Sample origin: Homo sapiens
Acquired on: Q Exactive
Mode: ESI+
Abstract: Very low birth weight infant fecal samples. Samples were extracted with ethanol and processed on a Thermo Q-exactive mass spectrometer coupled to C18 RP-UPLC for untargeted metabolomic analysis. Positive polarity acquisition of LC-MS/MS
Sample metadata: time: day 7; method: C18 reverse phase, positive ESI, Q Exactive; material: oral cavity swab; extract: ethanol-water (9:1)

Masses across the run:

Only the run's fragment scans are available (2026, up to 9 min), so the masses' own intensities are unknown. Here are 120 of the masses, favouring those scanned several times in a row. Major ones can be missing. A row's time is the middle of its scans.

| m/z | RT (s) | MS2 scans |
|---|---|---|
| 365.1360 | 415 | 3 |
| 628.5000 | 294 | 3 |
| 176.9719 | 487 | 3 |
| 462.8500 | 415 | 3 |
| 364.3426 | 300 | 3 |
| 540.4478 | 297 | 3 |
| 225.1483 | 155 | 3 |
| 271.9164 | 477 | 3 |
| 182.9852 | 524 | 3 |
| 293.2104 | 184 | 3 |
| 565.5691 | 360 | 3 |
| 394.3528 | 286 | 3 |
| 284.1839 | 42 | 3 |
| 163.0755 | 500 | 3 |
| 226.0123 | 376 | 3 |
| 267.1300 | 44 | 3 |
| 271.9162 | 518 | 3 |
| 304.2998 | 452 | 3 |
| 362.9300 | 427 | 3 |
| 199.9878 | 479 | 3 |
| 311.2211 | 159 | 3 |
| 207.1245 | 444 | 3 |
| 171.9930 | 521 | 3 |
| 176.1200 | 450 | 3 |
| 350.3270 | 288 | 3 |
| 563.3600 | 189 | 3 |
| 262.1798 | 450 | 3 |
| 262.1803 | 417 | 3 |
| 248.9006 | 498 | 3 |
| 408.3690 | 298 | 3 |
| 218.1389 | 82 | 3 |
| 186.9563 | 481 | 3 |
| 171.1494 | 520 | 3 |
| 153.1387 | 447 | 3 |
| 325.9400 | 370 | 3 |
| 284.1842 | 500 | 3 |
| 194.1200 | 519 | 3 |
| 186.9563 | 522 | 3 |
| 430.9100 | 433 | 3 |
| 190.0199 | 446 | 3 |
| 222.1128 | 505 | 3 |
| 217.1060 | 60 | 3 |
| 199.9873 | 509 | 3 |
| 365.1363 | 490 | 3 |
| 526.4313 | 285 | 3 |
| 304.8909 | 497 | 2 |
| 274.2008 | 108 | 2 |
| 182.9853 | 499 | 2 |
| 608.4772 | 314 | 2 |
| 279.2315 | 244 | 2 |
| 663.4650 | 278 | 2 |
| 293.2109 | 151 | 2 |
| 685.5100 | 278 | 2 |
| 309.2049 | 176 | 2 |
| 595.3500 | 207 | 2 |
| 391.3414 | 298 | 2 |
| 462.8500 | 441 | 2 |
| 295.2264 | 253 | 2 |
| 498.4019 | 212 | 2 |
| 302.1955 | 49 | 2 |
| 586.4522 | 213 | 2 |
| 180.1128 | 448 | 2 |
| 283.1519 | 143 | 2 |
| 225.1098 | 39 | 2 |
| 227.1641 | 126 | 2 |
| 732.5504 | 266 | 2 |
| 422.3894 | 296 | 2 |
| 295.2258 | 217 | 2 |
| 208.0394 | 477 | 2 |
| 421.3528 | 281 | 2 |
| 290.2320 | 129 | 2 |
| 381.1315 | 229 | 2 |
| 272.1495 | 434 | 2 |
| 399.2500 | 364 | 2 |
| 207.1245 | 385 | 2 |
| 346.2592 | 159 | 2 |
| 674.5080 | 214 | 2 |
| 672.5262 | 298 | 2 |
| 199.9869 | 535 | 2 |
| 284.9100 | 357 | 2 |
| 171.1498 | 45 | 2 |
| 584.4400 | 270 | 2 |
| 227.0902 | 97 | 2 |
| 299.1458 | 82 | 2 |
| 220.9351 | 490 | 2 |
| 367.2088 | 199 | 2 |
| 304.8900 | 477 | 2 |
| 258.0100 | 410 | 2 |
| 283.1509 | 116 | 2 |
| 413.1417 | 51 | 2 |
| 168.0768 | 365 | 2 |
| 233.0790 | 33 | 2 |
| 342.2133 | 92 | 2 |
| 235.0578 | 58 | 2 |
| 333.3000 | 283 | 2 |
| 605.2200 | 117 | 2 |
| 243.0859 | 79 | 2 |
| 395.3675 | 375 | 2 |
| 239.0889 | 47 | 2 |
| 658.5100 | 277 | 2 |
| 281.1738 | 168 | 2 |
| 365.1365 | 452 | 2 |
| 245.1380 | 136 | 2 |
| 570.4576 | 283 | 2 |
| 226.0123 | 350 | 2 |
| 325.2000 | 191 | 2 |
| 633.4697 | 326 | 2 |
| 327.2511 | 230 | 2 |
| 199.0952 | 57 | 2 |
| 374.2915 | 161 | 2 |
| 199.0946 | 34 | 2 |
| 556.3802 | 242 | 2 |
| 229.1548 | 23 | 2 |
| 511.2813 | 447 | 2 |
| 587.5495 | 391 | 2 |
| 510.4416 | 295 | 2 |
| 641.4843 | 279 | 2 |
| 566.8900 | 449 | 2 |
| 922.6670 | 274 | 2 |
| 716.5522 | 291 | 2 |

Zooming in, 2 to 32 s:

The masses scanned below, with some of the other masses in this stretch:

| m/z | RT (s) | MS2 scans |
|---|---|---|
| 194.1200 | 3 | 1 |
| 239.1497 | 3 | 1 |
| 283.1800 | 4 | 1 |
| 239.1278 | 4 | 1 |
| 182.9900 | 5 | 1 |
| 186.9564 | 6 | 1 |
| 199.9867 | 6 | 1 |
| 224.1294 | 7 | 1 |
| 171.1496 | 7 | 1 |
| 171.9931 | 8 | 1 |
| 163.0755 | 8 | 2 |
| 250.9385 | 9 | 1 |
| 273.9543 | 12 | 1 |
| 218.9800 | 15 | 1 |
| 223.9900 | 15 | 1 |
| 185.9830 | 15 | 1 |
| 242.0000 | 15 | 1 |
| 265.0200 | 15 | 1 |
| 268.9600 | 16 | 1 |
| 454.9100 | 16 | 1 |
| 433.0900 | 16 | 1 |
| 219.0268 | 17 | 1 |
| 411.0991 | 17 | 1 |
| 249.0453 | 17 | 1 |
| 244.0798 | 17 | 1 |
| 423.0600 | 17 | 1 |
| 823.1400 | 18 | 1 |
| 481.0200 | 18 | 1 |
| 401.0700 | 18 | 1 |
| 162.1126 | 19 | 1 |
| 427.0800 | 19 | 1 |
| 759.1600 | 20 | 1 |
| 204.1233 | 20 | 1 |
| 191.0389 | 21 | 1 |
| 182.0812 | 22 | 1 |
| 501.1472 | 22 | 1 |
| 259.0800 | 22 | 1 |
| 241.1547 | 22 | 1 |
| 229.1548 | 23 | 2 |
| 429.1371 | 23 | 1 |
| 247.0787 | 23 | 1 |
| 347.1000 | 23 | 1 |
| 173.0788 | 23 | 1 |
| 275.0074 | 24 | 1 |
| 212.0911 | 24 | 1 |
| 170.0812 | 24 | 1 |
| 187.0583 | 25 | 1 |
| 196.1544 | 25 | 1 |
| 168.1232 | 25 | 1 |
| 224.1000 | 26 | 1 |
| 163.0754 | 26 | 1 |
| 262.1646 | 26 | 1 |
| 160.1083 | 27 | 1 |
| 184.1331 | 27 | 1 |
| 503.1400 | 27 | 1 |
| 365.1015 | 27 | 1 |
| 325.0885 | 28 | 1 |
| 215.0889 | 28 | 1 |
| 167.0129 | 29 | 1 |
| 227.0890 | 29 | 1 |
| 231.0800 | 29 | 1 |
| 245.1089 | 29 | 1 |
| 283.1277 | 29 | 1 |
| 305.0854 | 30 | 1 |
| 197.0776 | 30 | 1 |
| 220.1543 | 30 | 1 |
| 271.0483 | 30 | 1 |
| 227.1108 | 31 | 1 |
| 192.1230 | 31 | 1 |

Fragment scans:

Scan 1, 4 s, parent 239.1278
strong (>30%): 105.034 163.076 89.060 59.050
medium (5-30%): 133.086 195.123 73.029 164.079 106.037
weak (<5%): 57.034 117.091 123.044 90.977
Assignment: Likely formula C13H18O4 ([M+H]+, ion C13H19O4+).
Annotated peaks: 59.050 C3H7O+; 73.029 C3H5O2+; 89.060 C4H9O2+; 105.034 C7H5O+; 133.086 C6H13O3+; 163.076 C10H11O2+
Ranked candidates for C13H18O4 [M+H]+: 2-[2-(2-methoxyethoxy)ethoxy]-1-phenylethanone, COCCOCCOCC(=O)c1ccccc1, p=0.14; 1-(2-hydroxypropoxy)propan-2-yl benzoate, CC(O)COCC(C)OC(=O)c1ccccc1, p=0.09; none of these, p=0.77

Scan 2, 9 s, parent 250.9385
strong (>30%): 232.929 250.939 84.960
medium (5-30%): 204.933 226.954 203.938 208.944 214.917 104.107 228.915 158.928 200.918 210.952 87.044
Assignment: Likely inorganic or metal-containing ion.

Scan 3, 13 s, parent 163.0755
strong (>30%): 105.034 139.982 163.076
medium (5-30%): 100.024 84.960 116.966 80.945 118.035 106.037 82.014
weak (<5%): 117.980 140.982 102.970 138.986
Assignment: Composition C10H11O2+; not identified further.

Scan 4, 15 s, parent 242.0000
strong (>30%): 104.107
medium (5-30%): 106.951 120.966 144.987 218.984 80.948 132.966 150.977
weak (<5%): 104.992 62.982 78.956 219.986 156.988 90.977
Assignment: Likely inorganic or metal-containing ion.

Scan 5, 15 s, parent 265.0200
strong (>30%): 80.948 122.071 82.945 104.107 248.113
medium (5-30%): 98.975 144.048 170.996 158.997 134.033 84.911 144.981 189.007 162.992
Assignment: No confident formula. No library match.

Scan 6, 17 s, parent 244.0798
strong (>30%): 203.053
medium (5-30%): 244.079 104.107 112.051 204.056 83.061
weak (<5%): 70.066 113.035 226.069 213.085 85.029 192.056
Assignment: Likely formula C8H15NO6 ([M+Na]+, ion C8H15NNaO6+). Class: Organooxygen compounds.
Annotated peaks: 104.107 C5H14NO+; 203.053 C6H12NaO6+; 244.079 C8H15NNaO6+ precursor
Ranked candidates for C8H15NO6 [M+Na]+: N-acetylglucosamine, CC(=O)NC1C(O)OC(CO)C(O)C1O, p=0.06; N#CCC(O)C(O)C(O)C(O)C(O)CO (in silico), p=0.05; N-Acetyl-D-Mannosamine, CC(=O)NC(C=O)C(O)C(O)C(O)CO, p=0.04; 2-ethanimidoyl-6-(hydroxymethyl)oxane-2,3,4,5-tetrol, CC(=N)C1(O)OC(CO)C(O)C(O)C1O, p=0.03; none of these, p=0.82

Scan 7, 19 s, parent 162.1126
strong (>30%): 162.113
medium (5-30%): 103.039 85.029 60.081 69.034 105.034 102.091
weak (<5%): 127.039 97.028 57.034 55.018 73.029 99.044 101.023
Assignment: Composition C7H16NO3+; not identified further.
Annotated peaks: 55.018 C3H3O+; 57.034 C3H5O+; 60.081 C3H10N+; 69.034 C4H5O+; 73.029 C3H5O2+; 85.029 C4H5O2+; 99.044 C5H7O2+; 102.091 C5H12NO+; 103.039 C4H7O3+; 162.113 C7H16NO3+ precursor

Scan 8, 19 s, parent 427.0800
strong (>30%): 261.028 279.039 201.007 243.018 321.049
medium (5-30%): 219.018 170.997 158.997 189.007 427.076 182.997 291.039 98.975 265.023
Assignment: Ranked ion formulas (unconfirmed): C17H19N2O9S+ 0.58. Top candidate: [M+H]+ of C17H18N2O9S. If C17H19N2O9S+: assigned product ions: 321.049 C17H9N2O5+, 201.007 C4H9O7S+, 189.007 C3H9O7S+, 182.997 C4H7O6S+, 170.997 C3H7O6S+, 158.997 C2H7O6S+, 98.975 H3O4S+. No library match.

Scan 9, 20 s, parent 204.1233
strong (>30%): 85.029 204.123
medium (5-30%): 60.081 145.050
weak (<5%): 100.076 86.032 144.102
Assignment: C9H18NO4, seen as [M]+. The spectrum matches Acetylcarnitine, CC(=O)OC(CC(=O)O)C[N+](C)(C)C (MSI level 2). Compound class: Lipids and lipid-like molecules / Fatty Acyls.
Annotated peaks: 60.081 C3H10N+ protonated trimethylamine; 85.029 C4H5O2+ acylcarnitine marker; 144.102 C7H14NO2+; 145.050 C6H9O4+ (piece *CC(CC(=O)O)OC(C)=O); 204.123 C9H18NO4+ precursor

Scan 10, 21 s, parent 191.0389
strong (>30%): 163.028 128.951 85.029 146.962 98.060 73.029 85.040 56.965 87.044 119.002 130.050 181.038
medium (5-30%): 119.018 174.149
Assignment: Low-mass fragments fit 87.044 C4H7O2+, 85.029 C4H5O2+, 73.029 C3H5O2+. No confident formula. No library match.

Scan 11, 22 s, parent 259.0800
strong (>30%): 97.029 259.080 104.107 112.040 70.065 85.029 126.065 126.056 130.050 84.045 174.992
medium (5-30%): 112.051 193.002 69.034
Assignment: Neutral losses: C6H10O5 to 97.029. Low-mass fragments fit 130.050 C5H8NO3+, 112.040 C5H6NO2+, 85.029 C4H5O2+, 84.045 C4H6NO+, 70.065 C4H8N+, 69.034 C4H5O+. Commonly read as 84.045 (glutamate or glutamine fragment), 70.065 (proline immonium), though other structures fit. No confident formula. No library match.

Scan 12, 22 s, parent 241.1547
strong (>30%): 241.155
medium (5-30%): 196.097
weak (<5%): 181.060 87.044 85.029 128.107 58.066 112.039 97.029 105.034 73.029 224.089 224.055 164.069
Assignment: Tentative composition C12H21N2O3+.
Annotated peaks: 58.066 C3H8N+; 73.029 C3H5O2+; 85.029 C4H5O2+; 87.044 C4H7O2+; 97.029 C5H5O2+; 105.034 C7H5O+; 112.039 C5H6NO2+; 128.107 C7H14NO+; 196.097 C10H14NO3+; 241.155 C12H21N2O3+ precursor

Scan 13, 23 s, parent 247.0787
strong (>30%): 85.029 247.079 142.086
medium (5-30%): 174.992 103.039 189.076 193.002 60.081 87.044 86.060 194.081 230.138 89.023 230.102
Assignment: Likely formula C8H16O7 ([M+Na]+, ion C8H16NaO7+).
Annotated peaks: 85.029 C4H5O2+; 87.044 C4H7O2+; 89.023 C3H5O3+; 103.039 C4H7O3+; 189.076 C8H13O5+; 247.079 C8H16NaO7+ precursor
Ranked candidates for C8H16O7 [M+Na]+: 2-(1,2-dihydroxyethyl)-6-methoxyoxane-3,4,5-triol, COC1OC(C(O)CO)C(O)C(O)C1O, p=0.10; 2-(hydroxymethyl)-2,6-dimethoxyoxane-3,4,5-triol, COC1OC(CO)(OC)C(O)C(O)C1O, p=0.07; none of these, p=0.83

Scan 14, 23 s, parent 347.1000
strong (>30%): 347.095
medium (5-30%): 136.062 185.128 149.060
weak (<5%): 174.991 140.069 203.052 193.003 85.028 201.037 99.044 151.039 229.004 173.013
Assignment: Low-mass fragments fit 85.028 C4H5O2+. No confident formula. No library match.

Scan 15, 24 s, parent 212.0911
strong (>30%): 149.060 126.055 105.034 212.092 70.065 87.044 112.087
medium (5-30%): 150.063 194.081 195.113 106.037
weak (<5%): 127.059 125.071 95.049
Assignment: Composition C10H14NO4+; not identified further. Class: Pyridines and derivatives.
Annotated peaks: 70.065 C4H8N+; 87.044 C4H7O2+; 105.034 C7H5O+; 126.055 C6H8NO2+; 149.060 C9H9O2+; 194.081 C10H12NO3+; 212.092 C10H14NO4+ precursor
Ranked candidates for C10H13NO4 [M+H]+: 4-(3-hydroxy-2-methyl-4-oxo-1-pyridinyl)butanoic acid, Cc1c(O)c(=O)ccn1CCCC(=O)O, p=0.27; none of these, p=0.73

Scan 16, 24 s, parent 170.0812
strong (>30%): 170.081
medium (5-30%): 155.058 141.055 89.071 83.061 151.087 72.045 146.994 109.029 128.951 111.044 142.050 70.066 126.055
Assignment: Composition C8H12NO3+; not identified further. A better scan would help confirm this.
Annotated peaks: 70.066 C4H8N+; 72.045 C3H6NO+; 109.029 C6H5O2+; 111.044 C6H7O2+; 126.055 C6H8NO2+; 141.055 C7H9O3+; 142.050 C6H8NO3+; 155.058 C7H9NO3+•; 170.081 C8H12NO3+ precursor

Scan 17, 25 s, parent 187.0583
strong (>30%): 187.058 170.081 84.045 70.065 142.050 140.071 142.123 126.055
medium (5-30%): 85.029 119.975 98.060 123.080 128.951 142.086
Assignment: Low-mass fragments fit 142.050 C6H8NO3+, 85.029 C4H5O2+, 84.045 C4H6NO+. Commonly read as 84.045 (glutamate or glutamine fragment), though other structures fit. No confident formula. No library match.

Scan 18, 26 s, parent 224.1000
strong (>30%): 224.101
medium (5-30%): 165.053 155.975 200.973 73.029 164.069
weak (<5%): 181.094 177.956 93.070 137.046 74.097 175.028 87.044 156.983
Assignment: Tentative composition C8H15N3NaO3+.
Annotated peaks: 73.029 C3H5O2+; 74.097 C4H12N+; 87.044 C4H7O2+; 93.070 C7H9+; 164.069 C7H11NNaO2+; 165.053 C7H10NaO3+; 181.094 C7H14N2NaO2+; 224.101 C8H15N3NaO3+ precursor

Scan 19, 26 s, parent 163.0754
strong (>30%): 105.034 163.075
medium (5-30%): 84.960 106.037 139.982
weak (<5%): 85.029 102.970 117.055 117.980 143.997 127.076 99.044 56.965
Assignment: Composition C10H11O2+; not identified further.
Annotated peaks: 85.029 C4H5O2+; 105.034 C7H5O+; 163.075 C10H11O2+ precursor
Ranked candidates: Benzoylacetone, CC(=O)CC(=O)c1ccccc1 as [M+H]+, p=0.26; 3-hydroxypropyl benzoate, O=C(OCCCO)c1ccccc1 as [M+H-H2O]+, p=0.06; Allyl benzoate, C=CCOC(=O)c1ccccc1 as [M+H]+, p=0.06; CC(C)C(=O)c1ccc(O)c(O)c1 as [M+H-H2O]+, p=0.04; none of these, p=0.58

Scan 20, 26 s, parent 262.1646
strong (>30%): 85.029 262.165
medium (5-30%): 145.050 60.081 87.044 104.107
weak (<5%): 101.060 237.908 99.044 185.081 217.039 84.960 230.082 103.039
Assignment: acylcarnitine; CAR 5:0;O; C12H23NO5; [M+H]+. Only the carbons, unsaturation and extra oxygens of the chain are known.
Annotated peaks: 60.081 C3H10N+; 85.029 C4H5O2+; 87.044 C4H7O2+; 101.060 C5H9O2+; 104.107 C5H14NO+; 145.050 C6H9O4+; 262.165 C12H24NO5+ precursor

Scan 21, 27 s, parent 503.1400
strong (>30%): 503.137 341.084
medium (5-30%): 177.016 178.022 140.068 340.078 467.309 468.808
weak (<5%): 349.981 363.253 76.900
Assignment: Likely formula C19H28O14 ([M+Na]+, ion C19H28NaO14+). A better scan would help confirm this.
Annotated peaks: 177.016 C7H6NaO4+; 340.078 C13H17NaO9+•; 341.084 C13H18NaO9+; 503.137 C19H28NaO14+ precursor

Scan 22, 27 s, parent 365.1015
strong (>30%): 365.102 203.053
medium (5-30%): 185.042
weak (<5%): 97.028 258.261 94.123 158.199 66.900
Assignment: Ranked ion formulas (unconfirmed): C13H21N2O8S+ 0.23. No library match.

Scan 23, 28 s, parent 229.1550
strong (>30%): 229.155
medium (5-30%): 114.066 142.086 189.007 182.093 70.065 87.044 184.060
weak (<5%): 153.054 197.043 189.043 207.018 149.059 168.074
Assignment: Tentative composition C11H21N2O3+. A better scan would help confirm this.

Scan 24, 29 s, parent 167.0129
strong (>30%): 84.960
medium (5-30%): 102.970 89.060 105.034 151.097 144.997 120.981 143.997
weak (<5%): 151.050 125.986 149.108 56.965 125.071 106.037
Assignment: Likely inorganic or metal-containing ion.

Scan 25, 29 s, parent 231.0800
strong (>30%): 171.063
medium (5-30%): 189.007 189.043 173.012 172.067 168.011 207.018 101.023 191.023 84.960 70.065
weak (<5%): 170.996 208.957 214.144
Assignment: Low-mass fragments fit 101.023 C4H5O3+, 70.065 C4H8N+. No confident formula. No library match.

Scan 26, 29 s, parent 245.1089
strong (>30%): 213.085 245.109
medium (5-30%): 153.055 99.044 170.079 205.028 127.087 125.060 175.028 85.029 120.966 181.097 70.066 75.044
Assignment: Low-mass fragments fit 70.066 C4H8N+. No confident formula. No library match.

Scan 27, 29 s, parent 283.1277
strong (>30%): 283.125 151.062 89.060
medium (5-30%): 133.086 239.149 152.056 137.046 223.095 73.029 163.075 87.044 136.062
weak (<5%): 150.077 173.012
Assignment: Tentative composition C11H20N2NaO5+. The call may need more than this one scan.
Annotated peaks: 73.029 C3H5O2+; 87.044 C4H7O2+; 89.060 C4H9O2+; 133.086 C6H13O3+; 152.056 C4H10NO5+; 163.075 C10H11O2+; 223.095 C10H16NaO4+; 283.125 C11H20N2NaO5+ precursor

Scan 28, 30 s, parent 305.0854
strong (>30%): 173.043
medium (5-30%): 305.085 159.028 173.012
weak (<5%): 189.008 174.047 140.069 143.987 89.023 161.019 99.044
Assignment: Likely formula C11H14N4O5 ([M+Na]+, ion C11H14N4NaO5+).
Annotated peaks: 159.028 C5H4N4NaO+; 173.043 C6H6N4NaO+; 305.085 C11H14N4NaO5+ precursor
Ranked candidates for C11H14N4O5 [M+Na]+: 1-Methylinosine, Cn1cnc2c(ncn2C2OC(CO)C(O)C2O)c1=O, p=0.07; 6-O-methylinosine, COc1ncnc2c1ncn2C1OC(CO)C(O)C1O, p=0.03; none of these, p=0.90

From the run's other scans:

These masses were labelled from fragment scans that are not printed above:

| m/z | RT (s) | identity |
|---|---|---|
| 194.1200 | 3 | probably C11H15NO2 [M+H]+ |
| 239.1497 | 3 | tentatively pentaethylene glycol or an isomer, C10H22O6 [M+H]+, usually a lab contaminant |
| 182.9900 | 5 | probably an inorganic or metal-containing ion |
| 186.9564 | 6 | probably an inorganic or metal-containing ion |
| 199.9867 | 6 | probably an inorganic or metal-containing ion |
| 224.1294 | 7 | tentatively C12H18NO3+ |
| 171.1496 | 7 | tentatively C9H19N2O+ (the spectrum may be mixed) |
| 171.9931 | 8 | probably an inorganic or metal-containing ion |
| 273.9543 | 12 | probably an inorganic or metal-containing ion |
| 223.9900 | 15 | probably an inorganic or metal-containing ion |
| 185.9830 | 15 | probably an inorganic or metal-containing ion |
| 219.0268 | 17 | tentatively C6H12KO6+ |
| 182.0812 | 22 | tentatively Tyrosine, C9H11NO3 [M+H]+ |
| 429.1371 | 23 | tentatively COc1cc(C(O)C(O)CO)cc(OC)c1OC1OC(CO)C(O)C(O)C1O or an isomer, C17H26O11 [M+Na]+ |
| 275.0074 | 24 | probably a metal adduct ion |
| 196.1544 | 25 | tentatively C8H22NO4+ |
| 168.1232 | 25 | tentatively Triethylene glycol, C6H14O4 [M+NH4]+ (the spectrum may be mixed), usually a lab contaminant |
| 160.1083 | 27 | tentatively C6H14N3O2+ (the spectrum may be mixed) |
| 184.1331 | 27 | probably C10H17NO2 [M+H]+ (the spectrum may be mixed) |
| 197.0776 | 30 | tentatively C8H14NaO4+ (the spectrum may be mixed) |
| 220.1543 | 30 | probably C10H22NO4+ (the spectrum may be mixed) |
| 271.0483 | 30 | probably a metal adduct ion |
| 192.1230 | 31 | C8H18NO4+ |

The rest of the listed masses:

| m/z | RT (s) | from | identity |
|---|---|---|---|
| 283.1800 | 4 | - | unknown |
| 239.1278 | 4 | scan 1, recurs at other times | probably C13H18O4 [M+H]+ (perhaps background, or a peak's tail) |
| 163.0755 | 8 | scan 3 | probably C10H11O2+ |
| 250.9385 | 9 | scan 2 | probably an inorganic or metal-containing ion |
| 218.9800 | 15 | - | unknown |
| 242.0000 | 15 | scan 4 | probably an inorganic or metal-containing ion |
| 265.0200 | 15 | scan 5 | unknown |
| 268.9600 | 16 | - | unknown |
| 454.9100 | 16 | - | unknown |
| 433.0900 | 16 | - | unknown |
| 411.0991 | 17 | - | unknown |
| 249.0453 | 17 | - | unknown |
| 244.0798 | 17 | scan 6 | probably C8H15NO6 [M+Na]+ |
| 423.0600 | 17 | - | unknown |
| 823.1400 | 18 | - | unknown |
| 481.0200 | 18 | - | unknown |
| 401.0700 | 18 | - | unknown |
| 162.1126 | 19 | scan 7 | C7H16NO3+ |
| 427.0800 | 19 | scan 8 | unknown |
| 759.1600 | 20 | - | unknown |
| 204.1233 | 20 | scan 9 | putatively Acetylcarnitine, C9H18NO4 [M]+ |
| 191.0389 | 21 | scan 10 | unknown |
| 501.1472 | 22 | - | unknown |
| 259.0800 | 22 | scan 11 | unknown |
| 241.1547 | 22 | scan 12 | tentatively C12H21N2O3+ |
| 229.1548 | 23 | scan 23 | tentatively C11H21N2O3+ |
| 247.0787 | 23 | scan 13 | probably C8H16O7 [M+Na]+ |
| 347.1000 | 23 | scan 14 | unknown |
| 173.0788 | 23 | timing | probably [M+Na]+ of the molecule that gives 168.1232 (tentatively Triethylene glycol), usually a lab contaminant |
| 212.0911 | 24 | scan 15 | C10H14NO4+ |
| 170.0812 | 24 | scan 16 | probably C8H12NO3+ |
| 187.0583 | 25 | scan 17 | unknown |
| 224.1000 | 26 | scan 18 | tentatively C8H15N3NaO3+ |
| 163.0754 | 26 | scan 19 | C10H11O2+ |
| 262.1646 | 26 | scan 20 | CAR 5:0;O, C12H23NO5 [M+H]+ |
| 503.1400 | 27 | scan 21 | probably C19H28O14 [M+Na]+ |
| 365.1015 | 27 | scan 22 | unknown |
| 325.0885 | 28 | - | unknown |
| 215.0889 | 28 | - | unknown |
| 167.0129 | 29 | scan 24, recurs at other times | probably an inorganic or metal-containing ion (perhaps background, or a peak's tail) |
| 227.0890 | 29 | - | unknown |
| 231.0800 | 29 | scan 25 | unknown |
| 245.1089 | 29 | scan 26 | unknown |
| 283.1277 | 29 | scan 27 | tentatively C11H20N2NaO5+ |
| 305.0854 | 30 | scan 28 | probably C11H14N4O5 [M+Na]+ |
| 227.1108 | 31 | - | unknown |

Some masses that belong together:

- At 25 s, 2 masses probably come from one molecule, tentatively Triethylene glycol (C6H14O4), usually a lab contaminant: 168.1232 [M+NH4]+ and 173.0788 [M+Na]+.